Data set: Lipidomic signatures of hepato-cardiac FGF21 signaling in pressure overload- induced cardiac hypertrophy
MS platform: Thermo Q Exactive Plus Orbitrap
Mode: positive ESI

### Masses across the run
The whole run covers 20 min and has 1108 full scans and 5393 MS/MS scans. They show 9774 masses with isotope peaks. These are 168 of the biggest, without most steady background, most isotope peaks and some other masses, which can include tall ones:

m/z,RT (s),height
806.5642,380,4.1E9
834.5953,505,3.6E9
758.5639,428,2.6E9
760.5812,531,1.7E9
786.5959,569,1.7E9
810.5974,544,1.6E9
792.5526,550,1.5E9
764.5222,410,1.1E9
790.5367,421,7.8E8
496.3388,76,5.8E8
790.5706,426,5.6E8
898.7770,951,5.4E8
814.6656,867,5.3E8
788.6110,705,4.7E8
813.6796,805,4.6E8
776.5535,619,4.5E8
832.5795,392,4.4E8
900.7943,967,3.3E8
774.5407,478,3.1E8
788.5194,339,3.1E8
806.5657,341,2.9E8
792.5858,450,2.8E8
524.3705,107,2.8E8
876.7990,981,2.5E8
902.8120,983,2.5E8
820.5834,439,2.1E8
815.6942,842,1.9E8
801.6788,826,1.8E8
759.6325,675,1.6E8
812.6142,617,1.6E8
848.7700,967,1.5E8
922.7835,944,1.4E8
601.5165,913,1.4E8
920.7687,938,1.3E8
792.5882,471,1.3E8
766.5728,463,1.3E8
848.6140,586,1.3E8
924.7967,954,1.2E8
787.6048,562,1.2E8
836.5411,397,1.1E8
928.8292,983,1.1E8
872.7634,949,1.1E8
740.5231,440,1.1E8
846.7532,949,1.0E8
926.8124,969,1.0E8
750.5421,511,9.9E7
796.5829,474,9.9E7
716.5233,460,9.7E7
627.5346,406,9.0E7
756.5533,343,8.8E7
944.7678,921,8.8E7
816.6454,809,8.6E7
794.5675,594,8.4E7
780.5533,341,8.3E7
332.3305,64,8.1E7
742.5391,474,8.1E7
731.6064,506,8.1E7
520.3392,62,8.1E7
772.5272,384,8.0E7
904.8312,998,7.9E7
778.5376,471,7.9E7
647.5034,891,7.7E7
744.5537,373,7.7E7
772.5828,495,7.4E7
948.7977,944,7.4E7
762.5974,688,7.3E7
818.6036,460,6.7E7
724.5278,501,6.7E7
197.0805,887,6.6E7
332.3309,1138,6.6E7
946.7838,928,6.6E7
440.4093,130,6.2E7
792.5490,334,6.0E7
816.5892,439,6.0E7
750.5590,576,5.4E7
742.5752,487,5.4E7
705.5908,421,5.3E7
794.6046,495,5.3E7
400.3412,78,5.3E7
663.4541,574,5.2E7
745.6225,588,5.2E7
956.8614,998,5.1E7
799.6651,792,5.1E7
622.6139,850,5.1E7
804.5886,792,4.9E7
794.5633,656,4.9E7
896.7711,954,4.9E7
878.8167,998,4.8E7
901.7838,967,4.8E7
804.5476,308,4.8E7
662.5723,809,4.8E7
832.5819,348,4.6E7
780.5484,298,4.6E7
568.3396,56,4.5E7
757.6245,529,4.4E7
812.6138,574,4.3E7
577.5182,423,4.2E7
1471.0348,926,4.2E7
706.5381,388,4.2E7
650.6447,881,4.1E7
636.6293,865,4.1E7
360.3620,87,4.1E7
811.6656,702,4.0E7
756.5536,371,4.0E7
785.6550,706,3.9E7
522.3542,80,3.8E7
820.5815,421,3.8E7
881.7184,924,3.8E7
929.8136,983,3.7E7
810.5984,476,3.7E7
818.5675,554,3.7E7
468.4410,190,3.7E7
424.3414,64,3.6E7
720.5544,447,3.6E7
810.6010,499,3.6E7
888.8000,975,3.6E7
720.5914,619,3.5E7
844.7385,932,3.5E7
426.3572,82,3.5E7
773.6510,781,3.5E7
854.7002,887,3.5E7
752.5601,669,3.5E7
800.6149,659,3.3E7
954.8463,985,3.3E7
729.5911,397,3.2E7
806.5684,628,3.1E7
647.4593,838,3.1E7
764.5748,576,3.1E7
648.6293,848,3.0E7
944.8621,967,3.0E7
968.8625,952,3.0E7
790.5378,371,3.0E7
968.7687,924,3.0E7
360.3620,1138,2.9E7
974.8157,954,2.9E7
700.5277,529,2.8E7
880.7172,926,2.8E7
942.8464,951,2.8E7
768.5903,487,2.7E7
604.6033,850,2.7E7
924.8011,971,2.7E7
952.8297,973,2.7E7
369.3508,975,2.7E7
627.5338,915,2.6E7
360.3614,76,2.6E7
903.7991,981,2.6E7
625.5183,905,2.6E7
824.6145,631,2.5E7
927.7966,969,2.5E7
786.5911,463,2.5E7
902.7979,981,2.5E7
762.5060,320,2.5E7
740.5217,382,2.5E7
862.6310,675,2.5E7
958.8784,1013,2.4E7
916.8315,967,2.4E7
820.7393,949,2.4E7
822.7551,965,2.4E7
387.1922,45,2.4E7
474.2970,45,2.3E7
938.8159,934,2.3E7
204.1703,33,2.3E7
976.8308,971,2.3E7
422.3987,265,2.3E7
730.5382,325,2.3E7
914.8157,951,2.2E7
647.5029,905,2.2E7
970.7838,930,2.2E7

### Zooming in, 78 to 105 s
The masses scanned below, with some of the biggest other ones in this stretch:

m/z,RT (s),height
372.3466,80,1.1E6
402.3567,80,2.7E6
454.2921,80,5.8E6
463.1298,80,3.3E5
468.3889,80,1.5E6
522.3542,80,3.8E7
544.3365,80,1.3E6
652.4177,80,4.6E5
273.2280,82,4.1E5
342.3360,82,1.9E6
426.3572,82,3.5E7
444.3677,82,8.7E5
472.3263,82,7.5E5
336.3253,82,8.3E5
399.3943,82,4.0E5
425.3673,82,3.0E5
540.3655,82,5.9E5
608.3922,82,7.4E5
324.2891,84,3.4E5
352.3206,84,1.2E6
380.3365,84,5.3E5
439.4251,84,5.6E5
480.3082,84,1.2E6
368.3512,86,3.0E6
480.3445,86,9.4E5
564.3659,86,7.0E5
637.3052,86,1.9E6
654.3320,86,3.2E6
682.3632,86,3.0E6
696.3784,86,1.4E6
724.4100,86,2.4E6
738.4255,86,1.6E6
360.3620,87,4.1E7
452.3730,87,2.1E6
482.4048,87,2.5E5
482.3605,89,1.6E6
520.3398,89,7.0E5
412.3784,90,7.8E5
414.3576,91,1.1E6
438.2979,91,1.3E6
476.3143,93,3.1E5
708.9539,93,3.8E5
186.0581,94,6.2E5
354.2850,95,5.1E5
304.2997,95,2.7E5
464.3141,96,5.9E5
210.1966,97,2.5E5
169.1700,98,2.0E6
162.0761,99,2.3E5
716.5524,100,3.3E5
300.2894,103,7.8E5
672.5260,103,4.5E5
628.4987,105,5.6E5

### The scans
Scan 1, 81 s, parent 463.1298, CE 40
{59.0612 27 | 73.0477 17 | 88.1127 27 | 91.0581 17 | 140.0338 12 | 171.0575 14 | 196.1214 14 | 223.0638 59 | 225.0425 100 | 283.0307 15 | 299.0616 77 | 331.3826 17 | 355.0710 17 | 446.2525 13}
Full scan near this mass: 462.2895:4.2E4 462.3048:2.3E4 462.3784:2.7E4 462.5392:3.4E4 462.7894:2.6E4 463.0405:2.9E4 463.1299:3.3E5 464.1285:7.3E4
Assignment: Likely siloxane background ion. (p = 0.77)

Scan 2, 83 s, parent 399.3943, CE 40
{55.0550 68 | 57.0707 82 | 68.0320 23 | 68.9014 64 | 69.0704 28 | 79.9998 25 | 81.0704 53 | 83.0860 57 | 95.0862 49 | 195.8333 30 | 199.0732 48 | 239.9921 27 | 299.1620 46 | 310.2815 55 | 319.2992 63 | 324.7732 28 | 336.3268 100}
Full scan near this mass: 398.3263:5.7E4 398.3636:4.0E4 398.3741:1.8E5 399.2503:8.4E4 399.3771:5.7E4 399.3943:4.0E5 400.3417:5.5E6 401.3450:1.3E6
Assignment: By mass alone: 95.0862 C7H11+, 83.0860 C6H11+, 81.0704 C6H9+, 69.0704 C5H9+, 57.0707 C4H9+, 55.0550 C4H7+. Tentative formulas, best first: C24H51N2O2+ 0.40. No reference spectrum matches.

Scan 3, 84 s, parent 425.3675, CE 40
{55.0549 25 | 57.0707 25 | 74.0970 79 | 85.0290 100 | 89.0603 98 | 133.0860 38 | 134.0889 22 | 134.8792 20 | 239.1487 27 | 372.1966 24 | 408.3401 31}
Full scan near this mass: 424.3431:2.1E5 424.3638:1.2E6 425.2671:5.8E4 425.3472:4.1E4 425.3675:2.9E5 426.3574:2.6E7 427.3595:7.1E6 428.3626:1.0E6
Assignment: Ion formula probably C22H50NO6+. What was isolated is the M+1 isotope of that ion. (p = 0.56)

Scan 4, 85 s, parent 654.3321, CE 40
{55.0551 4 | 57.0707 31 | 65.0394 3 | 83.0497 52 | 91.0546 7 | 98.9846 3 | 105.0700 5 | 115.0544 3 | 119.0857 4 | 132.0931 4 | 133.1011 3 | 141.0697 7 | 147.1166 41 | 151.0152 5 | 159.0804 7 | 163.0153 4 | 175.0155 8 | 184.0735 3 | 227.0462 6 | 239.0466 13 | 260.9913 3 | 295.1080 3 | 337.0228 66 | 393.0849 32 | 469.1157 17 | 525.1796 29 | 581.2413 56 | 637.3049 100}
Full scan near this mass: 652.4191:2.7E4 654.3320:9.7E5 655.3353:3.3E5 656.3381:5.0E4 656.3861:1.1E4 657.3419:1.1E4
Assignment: [M+NH4]+ of C33H50O8P2; best candidate, uncertain: CC(C)(C)c1ccc(OP2(=O)OCC3(CO2)COP(=O)(Oc2ccc(C(C)(C)C)cc2C(C)(C)C)OC3)c(C(C)(C)C)c1. (p = 0.51).
Structure candidates for C33H50O8P2 [M+NH4]+, most likely first: CC(C)(C)c1ccc(OP2(=O)OCC3(CO2)COP(=O)(Oc2ccc(C(C)(C)C)cc2C(C)(C)C)OC3)c(C(C)(C)C)c1 51% | something else 49%
Peak formulas, by exact mass: 57.0707 C4H9+ | 83.0497 C5H7O+ | 91.0546 C7H7+ | 105.0700 C8H9+ | 119.0857 C9H11+ | 141.0697 C11H9+ | 147.1166 C11H15+ | 151.0152 C4H8O4P+ | 159.0804 C11H11O+ | 175.0155 C6H8O4P+ | 227.0462 C10H12O4P+ | 525.1796 C25H35O8P2+ | 581.2413 C29H43O8P2+ (loss of C4H11N) | 637.3049 C33H51O8P2+ (loss of NH3)

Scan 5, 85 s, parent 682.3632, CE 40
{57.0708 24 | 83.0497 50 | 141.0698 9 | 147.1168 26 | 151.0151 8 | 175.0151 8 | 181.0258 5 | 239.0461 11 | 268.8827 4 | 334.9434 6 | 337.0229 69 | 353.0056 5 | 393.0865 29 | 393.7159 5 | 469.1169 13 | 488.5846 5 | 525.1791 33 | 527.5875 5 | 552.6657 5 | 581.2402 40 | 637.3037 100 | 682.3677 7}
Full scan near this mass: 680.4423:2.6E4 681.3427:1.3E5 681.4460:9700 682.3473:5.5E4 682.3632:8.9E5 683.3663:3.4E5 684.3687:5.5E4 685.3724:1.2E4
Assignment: By mass alone: 147.1168 C11H15+, 141.0698 C11H9+, 83.0497 C5H7O+, 57.0708 C4H9+. Formula: undetermined. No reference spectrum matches.

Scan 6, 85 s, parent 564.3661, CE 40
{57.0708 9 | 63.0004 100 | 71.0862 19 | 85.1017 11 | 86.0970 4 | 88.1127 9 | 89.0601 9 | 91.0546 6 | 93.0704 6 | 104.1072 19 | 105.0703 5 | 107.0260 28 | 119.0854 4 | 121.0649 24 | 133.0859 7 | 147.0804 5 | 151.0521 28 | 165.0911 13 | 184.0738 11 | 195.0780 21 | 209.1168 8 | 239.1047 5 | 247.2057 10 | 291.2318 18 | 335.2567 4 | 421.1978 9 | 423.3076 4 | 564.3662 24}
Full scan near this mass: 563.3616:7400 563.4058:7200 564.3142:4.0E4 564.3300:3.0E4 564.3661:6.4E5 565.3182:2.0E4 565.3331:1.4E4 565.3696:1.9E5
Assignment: Likely CCCCCCCCCc1ccc(OCCOCCOCCOCCOCCOCCOCCCl)cc1 (C29H51ClO7, [M+NH4]+). (p = 0.75).
Structure candidates for C29H51ClO7 [M+NH4]+, most likely first: CCCCCCCCCc1ccc(OCCOCCOCCOCCOCCOCCOCCCl)cc1 75% | something else 25%
Peak formulas, by exact mass: 57.0708 C4H9+ | 63.0004 C2H4Cl+ | 71.0862 C5H11+ | 85.1017 C6H13+ | 91.0546 C7H7+ benzyl/tropylium | 93.0704 C7H9+ | 105.0703 C8H9+ | 107.0260 C4H8ClO+ | 121.0649 C8H9O+ | 147.0804 C10H11O+ | 151.0521 C6H12ClO2+ | 165.0911 C10H13O2+ | 195.0780 C8H16ClO3+ | 209.1168 C12H17O3+ | 239.1047 C10H20ClO4+ | 247.2057 C17H27O+ | 291.2318 C19H31O2+ | 421.1978 C20H34ClO7+ | 564.3662 C29H55ClNO7+ precursor

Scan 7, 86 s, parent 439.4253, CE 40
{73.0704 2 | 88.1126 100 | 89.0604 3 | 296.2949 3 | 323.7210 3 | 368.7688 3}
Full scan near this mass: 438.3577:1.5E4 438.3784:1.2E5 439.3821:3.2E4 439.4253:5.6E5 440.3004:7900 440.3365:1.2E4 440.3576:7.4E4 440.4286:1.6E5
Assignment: Ion formula probably C27H55N2O2+. (p = 0.57).
Peak formulas, by exact mass: 88.1126 C5H14N+

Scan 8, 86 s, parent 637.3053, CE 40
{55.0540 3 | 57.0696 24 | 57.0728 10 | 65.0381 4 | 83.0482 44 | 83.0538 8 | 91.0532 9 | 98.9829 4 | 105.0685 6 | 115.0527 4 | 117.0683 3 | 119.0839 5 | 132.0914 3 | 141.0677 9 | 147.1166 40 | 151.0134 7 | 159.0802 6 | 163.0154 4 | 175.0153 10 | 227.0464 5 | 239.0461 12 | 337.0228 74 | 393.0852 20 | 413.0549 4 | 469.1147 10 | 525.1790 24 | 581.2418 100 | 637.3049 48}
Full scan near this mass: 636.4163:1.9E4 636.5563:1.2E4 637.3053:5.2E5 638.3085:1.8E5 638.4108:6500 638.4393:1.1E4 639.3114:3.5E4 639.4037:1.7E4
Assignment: Elutes with scan 4, and the two masses fit one molecule, C33H50O8P2, as [M+NH4]+ there and [M+H]+ here. So this ion is probably C33H51O8P2+.
Peak formulas, by exact mass: 57.0696 C4H9+ | 65.0381 C5H5+ | 141.0677 C4H14O3P+ | 147.1166 C11H15+ | 159.0802 C11H11O+ | 163.0154 C5H8O4P+ | 175.0153 C6H8O4P+ | 227.0464 C10H12O4P+ | 393.0852 C15H23O8P2+ | 525.1790 C25H35O8P2+ | 581.2418 C29H43O8P2+ (loss of C4H8) | 637.3049 C33H51O8P2+ precursor

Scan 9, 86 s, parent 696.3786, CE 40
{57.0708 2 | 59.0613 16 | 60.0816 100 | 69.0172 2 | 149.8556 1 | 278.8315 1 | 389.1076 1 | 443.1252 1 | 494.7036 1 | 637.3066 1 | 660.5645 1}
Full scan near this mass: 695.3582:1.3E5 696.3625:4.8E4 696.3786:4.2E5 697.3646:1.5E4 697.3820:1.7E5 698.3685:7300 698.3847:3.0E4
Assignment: By mass alone: 60.0816 C3H10N+, 59.0613 C2H7N2+. Formula: undetermined. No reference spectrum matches.

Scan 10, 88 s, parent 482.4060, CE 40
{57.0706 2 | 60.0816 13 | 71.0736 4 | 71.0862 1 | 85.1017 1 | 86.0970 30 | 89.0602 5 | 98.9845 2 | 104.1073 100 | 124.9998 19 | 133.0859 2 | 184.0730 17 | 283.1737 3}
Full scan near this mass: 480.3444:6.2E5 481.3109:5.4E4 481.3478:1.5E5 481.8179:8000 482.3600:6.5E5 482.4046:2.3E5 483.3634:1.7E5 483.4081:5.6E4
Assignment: Ion formula probably C25H56NO7+. (p = 0.75) The spectrum may be mixed.

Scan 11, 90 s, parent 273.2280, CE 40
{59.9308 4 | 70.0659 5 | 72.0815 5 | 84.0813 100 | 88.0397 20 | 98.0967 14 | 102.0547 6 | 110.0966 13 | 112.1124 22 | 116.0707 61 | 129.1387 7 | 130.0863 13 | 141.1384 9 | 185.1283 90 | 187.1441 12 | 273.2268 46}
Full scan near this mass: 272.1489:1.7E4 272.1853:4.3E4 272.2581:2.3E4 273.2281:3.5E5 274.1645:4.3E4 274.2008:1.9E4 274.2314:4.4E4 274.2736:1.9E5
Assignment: Ion C13H29N4O2+, likely [M+H]+ of C13H28N4O2; structure open. (p = 0.79).
Peak formulas, by exact mass: 70.0659 C4H8N+ | 72.0815 C4H10N+ | 84.0813 C5H10N+ | 88.0397 C3H6NO2+ | 98.0967 C6H12N+ | 102.0547 C4H8NO2+ | 110.0966 C7H12N+ | 112.1124 C7H14N+ | 116.0707 C5H10NO2+ | 129.1387 C7H17N2+ | 130.0863 C6H12NO2+ | 141.1384 C8H17N2+ | 185.1283 C9H17N2O2+ (loss of C4H12N2) | 187.1441 C9H19N2O2+ (loss of C4H10N2) | 273.2268 C13H29N4O2+ precursor

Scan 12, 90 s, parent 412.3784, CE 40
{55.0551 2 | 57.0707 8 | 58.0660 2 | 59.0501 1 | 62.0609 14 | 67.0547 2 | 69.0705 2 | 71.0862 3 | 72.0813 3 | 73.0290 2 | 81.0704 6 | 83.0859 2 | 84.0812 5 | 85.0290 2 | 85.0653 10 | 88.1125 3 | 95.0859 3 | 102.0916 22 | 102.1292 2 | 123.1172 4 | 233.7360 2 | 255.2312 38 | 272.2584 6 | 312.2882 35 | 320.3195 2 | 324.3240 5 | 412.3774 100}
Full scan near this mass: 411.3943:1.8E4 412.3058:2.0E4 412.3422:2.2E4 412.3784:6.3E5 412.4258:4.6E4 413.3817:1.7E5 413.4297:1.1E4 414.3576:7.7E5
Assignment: Ion formula probably C25H50NO3+. (p = 0.70).
Peak formulas, by exact mass: 55.0551 C4H7+ | 57.0707 C4H9+ | 58.0660 C3H8N+ | 62.0609 C2H8NO+ | 67.0547 C5H7+ | 69.0705 C5H9+ | 71.0862 C5H11+ | 72.0813 C4H10N+ | 73.0290 C3H5O2+ | 81.0704 C6H9+ | 83.0859 C6H11+ | 84.0812 C5H10N+ | 85.0290 C4H5O2+ | 85.0653 C5H9O+ | 88.1125 C5H14N+ | 95.0859 C7H11+ | 102.0916 C5H12NO+ | 123.1172 C9H15+ | 255.2312 C16H31O2+ | 272.2584 C16H34NO2+ | 412.3774 C25H50NO3+ precursor

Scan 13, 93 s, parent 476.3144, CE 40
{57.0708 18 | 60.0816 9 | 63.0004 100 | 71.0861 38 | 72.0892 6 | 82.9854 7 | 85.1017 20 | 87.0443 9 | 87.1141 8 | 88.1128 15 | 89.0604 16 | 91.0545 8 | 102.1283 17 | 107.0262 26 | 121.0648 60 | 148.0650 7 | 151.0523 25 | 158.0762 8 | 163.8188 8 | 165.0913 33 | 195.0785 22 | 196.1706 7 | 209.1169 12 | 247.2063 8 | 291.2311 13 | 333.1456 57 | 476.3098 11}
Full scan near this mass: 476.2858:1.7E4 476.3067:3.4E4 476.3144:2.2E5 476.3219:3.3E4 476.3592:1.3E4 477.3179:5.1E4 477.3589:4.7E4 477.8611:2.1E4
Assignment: By mass alone: 102.1283 C6H16N+, 91.0545 C7H7+, 89.0604 C4H9O2+, 88.1128 C5H14N+, 87.0443 C4H7O2+, 85.1017 C6H13+, 71.0861 C5H11+, 60.0816 C3H10N+, 57.0708 C4H9+. Tentative formulas, best first: C24H47NO6P+ 0.35. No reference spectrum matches.

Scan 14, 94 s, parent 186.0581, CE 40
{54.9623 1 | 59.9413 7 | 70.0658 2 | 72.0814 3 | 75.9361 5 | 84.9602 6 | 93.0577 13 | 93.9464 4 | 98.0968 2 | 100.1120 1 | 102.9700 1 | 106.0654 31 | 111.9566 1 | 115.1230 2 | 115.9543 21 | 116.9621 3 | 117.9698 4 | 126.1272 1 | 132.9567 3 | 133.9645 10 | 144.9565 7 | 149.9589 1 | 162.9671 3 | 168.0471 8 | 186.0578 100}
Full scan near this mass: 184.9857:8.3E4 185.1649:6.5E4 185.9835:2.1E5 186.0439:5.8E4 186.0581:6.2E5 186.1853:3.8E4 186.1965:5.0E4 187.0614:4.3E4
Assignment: Ion formula probably C8H12NO2S+. The call may need more than this one scan.

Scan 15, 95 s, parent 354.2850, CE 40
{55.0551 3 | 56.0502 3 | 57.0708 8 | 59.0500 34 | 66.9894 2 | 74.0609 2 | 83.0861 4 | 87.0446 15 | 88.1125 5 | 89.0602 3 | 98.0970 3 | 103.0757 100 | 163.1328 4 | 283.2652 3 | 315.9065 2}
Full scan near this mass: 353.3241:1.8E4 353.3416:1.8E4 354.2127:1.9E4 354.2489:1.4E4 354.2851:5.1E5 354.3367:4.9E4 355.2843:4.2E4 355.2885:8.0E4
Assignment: Ion C17H40NO6+, likely [M+NH4]+ of C17H36O6; structure open. (p = 0.94).
Structure candidates for C17H36O6 [M+NH4]+, most likely first: CCCCOCCOCCOCOCCOCCOCCCC 28% | something else 72%
Peak formulas, by exact mass: 57.0708 C4H9+ | 59.0500 C3H7O+ | 87.0446 C4H7O2+ | 103.0757 C5H11O2+

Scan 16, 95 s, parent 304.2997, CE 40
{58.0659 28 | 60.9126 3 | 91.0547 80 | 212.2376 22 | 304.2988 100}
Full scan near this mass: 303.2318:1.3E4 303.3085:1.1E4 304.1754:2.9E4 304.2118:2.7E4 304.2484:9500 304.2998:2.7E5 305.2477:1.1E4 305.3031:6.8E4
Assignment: [M]+ of C21H38N: Benzododecinium, CCCCCCCCCCCC[N+](C)(C)Cc1ccccc1, or an isomer much like it. (p = 0.97).
Peak formulas, by exact mass: 58.0659 C3H8N+ | 91.0547 C7H7+ | 212.2376 C14H30N+ (loss of C7H8) | 304.2988 C21H38N+ precursor

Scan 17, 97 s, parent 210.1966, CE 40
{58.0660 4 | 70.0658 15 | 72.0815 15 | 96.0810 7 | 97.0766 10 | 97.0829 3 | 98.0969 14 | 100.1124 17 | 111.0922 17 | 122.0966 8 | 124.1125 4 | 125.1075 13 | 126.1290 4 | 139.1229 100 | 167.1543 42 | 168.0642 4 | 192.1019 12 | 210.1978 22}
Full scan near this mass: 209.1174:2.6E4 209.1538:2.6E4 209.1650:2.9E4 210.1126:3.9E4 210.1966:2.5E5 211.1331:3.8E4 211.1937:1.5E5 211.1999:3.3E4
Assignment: The ion is C12H24N3+. (p = 0.98).
Peak formulas, by exact mass: 70.0658 C4H8N+ | 72.0815 C4H10N+ | 96.0810 C6H10N+ | 97.0766 C5H9N2+ | 98.0969 C6H12N+ | 100.1124 C6H14N+ | 111.0922 C6H11N2+ (loss of C6H13N) | 122.0966 C8H12N+ (loss of C4H12N2) | 125.1075 C7H13N2+ (loss of C5H11N) | 139.1229 C8H15N2+ (loss of C4H9N) | 167.1543 C10H19N2+ (loss of C2H5N) | 210.1978 C12H24N3+ precursor

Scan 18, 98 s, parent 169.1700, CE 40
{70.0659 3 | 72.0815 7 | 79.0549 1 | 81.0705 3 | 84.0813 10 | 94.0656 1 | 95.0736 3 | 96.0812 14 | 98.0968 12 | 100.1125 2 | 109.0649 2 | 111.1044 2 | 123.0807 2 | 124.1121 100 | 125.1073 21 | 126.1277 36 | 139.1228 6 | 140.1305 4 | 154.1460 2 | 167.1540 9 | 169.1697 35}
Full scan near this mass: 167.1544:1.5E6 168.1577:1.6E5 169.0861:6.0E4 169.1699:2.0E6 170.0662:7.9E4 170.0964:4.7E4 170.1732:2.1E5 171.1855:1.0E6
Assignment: Ion C10H21N2+, likely [M+H]+ of C10H20N2; structure open. (p = 0.92).
Peak formulas, by exact mass: 72.0815 C4H10N+ (loss of C6H11N) | 84.0813 C5H10N+ (loss of C5H11N) | 96.0812 C6H10N+ (loss of C4H11N) | 98.0968 C6H12N+ (loss of C4H9N) | 124.1121 C8H14N+ (loss of C2H7N) | 125.1073 C7H13N2+ (loss of C3H8) | 126.1277 C8H16N+ (loss of C2H5N) | 139.1228 C8H15N2+ (loss of C2H6) | 169.1697 C10H21N2+ precursor

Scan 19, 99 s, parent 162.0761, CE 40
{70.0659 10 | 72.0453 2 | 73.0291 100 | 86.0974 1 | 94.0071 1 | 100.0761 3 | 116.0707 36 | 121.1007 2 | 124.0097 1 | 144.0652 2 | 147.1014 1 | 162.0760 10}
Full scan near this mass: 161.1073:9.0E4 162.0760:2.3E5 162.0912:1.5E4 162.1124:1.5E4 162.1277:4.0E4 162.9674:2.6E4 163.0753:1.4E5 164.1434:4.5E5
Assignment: The ion is C6H12NO4+. (p = 0.99).
Peak formulas, by exact mass: 70.0659 C4H8N+ (loss of C2H4O4) | 73.0291 C3H5O2+ (loss of C3H7NO2) | 116.0707 C5H10NO2+ (loss of CH2O2) | 162.0760 C6H12NO4+ precursor

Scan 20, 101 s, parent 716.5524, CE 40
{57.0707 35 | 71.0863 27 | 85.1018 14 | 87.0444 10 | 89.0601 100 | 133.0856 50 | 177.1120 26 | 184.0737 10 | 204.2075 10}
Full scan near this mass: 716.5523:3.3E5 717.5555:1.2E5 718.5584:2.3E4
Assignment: Tentatively CCCCCCCCCCCCCCOCCOCCOCCOCCOCCOCCOCCOCCOCCOCCOCCO or a related isomer (C36H74O12, [M+NH4]+). (p = 0.56).
Peak formulas, by exact mass: 57.0707 C4H9+ | 71.0863 C5H11+ | 85.1018 C6H13+ | 87.0444 C4H7O2+ | 89.0601 C4H9O2+ | 133.0856 C6H13O3+ | 177.1120 C8H17O4+

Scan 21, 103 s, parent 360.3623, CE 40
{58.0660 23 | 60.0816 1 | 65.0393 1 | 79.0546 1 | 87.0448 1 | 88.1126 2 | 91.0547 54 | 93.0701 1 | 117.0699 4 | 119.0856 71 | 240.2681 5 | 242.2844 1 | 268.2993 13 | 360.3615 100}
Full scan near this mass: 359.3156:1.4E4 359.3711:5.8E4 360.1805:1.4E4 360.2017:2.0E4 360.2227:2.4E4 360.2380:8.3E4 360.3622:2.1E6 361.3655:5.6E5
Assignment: The ion is C25H46N+. (p = 1.00).
Peak formulas, by exact mass: 58.0660 C3H8N+ | 91.0547 C7H7+ | 117.0699 C9H9+ | 119.0856 C9H11+ | 240.2681 C16H34N+ | 268.2993 C18H38N+ (loss of C7H8) | 360.3615 C25H46N+ precursor

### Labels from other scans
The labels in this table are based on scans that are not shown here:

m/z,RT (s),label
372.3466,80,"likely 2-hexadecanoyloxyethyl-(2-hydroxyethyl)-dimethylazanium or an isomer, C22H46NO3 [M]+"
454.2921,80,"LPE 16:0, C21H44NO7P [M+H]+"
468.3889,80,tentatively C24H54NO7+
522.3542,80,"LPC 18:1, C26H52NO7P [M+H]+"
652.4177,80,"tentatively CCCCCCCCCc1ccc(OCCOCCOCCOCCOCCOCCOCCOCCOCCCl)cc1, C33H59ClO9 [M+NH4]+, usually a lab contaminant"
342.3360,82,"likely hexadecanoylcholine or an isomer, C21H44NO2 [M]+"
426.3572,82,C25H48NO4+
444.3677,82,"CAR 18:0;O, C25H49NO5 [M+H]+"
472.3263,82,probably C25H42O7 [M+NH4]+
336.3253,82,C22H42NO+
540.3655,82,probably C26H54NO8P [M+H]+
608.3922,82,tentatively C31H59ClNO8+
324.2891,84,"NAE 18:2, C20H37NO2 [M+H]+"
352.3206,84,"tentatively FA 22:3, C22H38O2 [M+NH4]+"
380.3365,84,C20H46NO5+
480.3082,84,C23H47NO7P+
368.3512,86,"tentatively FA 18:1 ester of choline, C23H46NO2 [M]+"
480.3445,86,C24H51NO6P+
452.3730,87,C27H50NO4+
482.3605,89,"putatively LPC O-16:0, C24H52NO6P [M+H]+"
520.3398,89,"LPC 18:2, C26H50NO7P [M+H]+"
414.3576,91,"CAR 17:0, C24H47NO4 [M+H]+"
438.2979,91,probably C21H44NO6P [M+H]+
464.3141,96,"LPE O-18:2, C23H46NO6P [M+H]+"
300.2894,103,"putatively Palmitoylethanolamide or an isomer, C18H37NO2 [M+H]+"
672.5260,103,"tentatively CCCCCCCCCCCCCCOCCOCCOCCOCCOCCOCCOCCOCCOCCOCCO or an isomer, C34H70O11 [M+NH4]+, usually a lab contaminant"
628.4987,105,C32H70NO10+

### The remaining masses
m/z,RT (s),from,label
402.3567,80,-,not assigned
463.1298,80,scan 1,probably a siloxane background ion
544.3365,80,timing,probably [M+Na]+ of the molecule that gives 522.3542 (LPC 18:1)
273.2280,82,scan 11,probably C13H28N4O2 [M+H]+
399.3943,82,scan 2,not assigned
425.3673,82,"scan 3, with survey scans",probably an isotope peak of 424.3636
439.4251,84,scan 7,tentatively C27H55N2O2+
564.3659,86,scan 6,"likely CCCCCCCCCc1ccc(OCCOCCOCCOCCOCCOCCOCCCl)cc1, C29H51ClO7 [M+NH4]+, usually a lab contaminant"
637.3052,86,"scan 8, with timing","probably [M+H]+ of the molecule that gives 654.3320 (C33H50O8P2), usually a lab contaminant"
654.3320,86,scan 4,"tentatively CC(C)(C)c1ccc(OP2(=O)OCC3(CO2)COP(=O)(Oc2ccc(C(C)(C)C)cc2C(C)(C)C)OC3)c(C(C)(C)C)c1, C33H50O8P2 [M+NH4]+, usually a lab contaminant"
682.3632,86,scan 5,not assigned
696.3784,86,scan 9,not assigned
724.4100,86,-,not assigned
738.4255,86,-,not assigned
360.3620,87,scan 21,C25H46N+
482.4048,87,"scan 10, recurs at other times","tentatively C25H56NO7+ (the spectrum may be mixed) (perhaps background, or a peak's tail)"
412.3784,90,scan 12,tentatively C25H50NO3+
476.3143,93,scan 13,not assigned
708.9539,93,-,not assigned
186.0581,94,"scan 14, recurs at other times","tentatively C8H12NO2S+ (perhaps background, or a peak's tail)"
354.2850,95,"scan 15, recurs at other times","probably C17H36O6 [M+NH4]+ (perhaps background, or a peak's tail)"
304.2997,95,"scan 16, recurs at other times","Benzododecinium or an isomer, C21H38N [M]+, usually a lab contaminant (perhaps background, or a peak's tail)"
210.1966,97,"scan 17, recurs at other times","C12H24N3+ (perhaps background, or a peak's tail)"
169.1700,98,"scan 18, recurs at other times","probably C10H20N2 [M+H]+ (perhaps background, or a peak's tail)"
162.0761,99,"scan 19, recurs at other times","C6H12NO4+ (perhaps background, or a peak's tail)"
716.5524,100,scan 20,"tentatively CCCCCCCCCCCCCCOCCOCCOCCOCCOCCOCCOCCOCCOCCOCCOCCO or an isomer, C36H74O12 [M+NH4]+, usually a lab contaminant"

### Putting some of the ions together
- At 80 s, 2 masses probably come from one molecule, LPC 18:1 (C26H52NO7P): 522.3542 [M+H]+ and 544.3365 [M+Na]+.
- At 86 s, 2 masses probably come from one molecule, tentatively CC(C)(C)c1ccc(OP2(=O)OCC3(CO2)COP(=O)(Oc2ccc(C(C)(C)C)cc2C(C)(C)C)OC3)c(C(C)(C)C)c1 (C33H50O8P2), usually a lab contaminant: 654.3320 [M+NH4]+ and 637.3052 [M+H]+.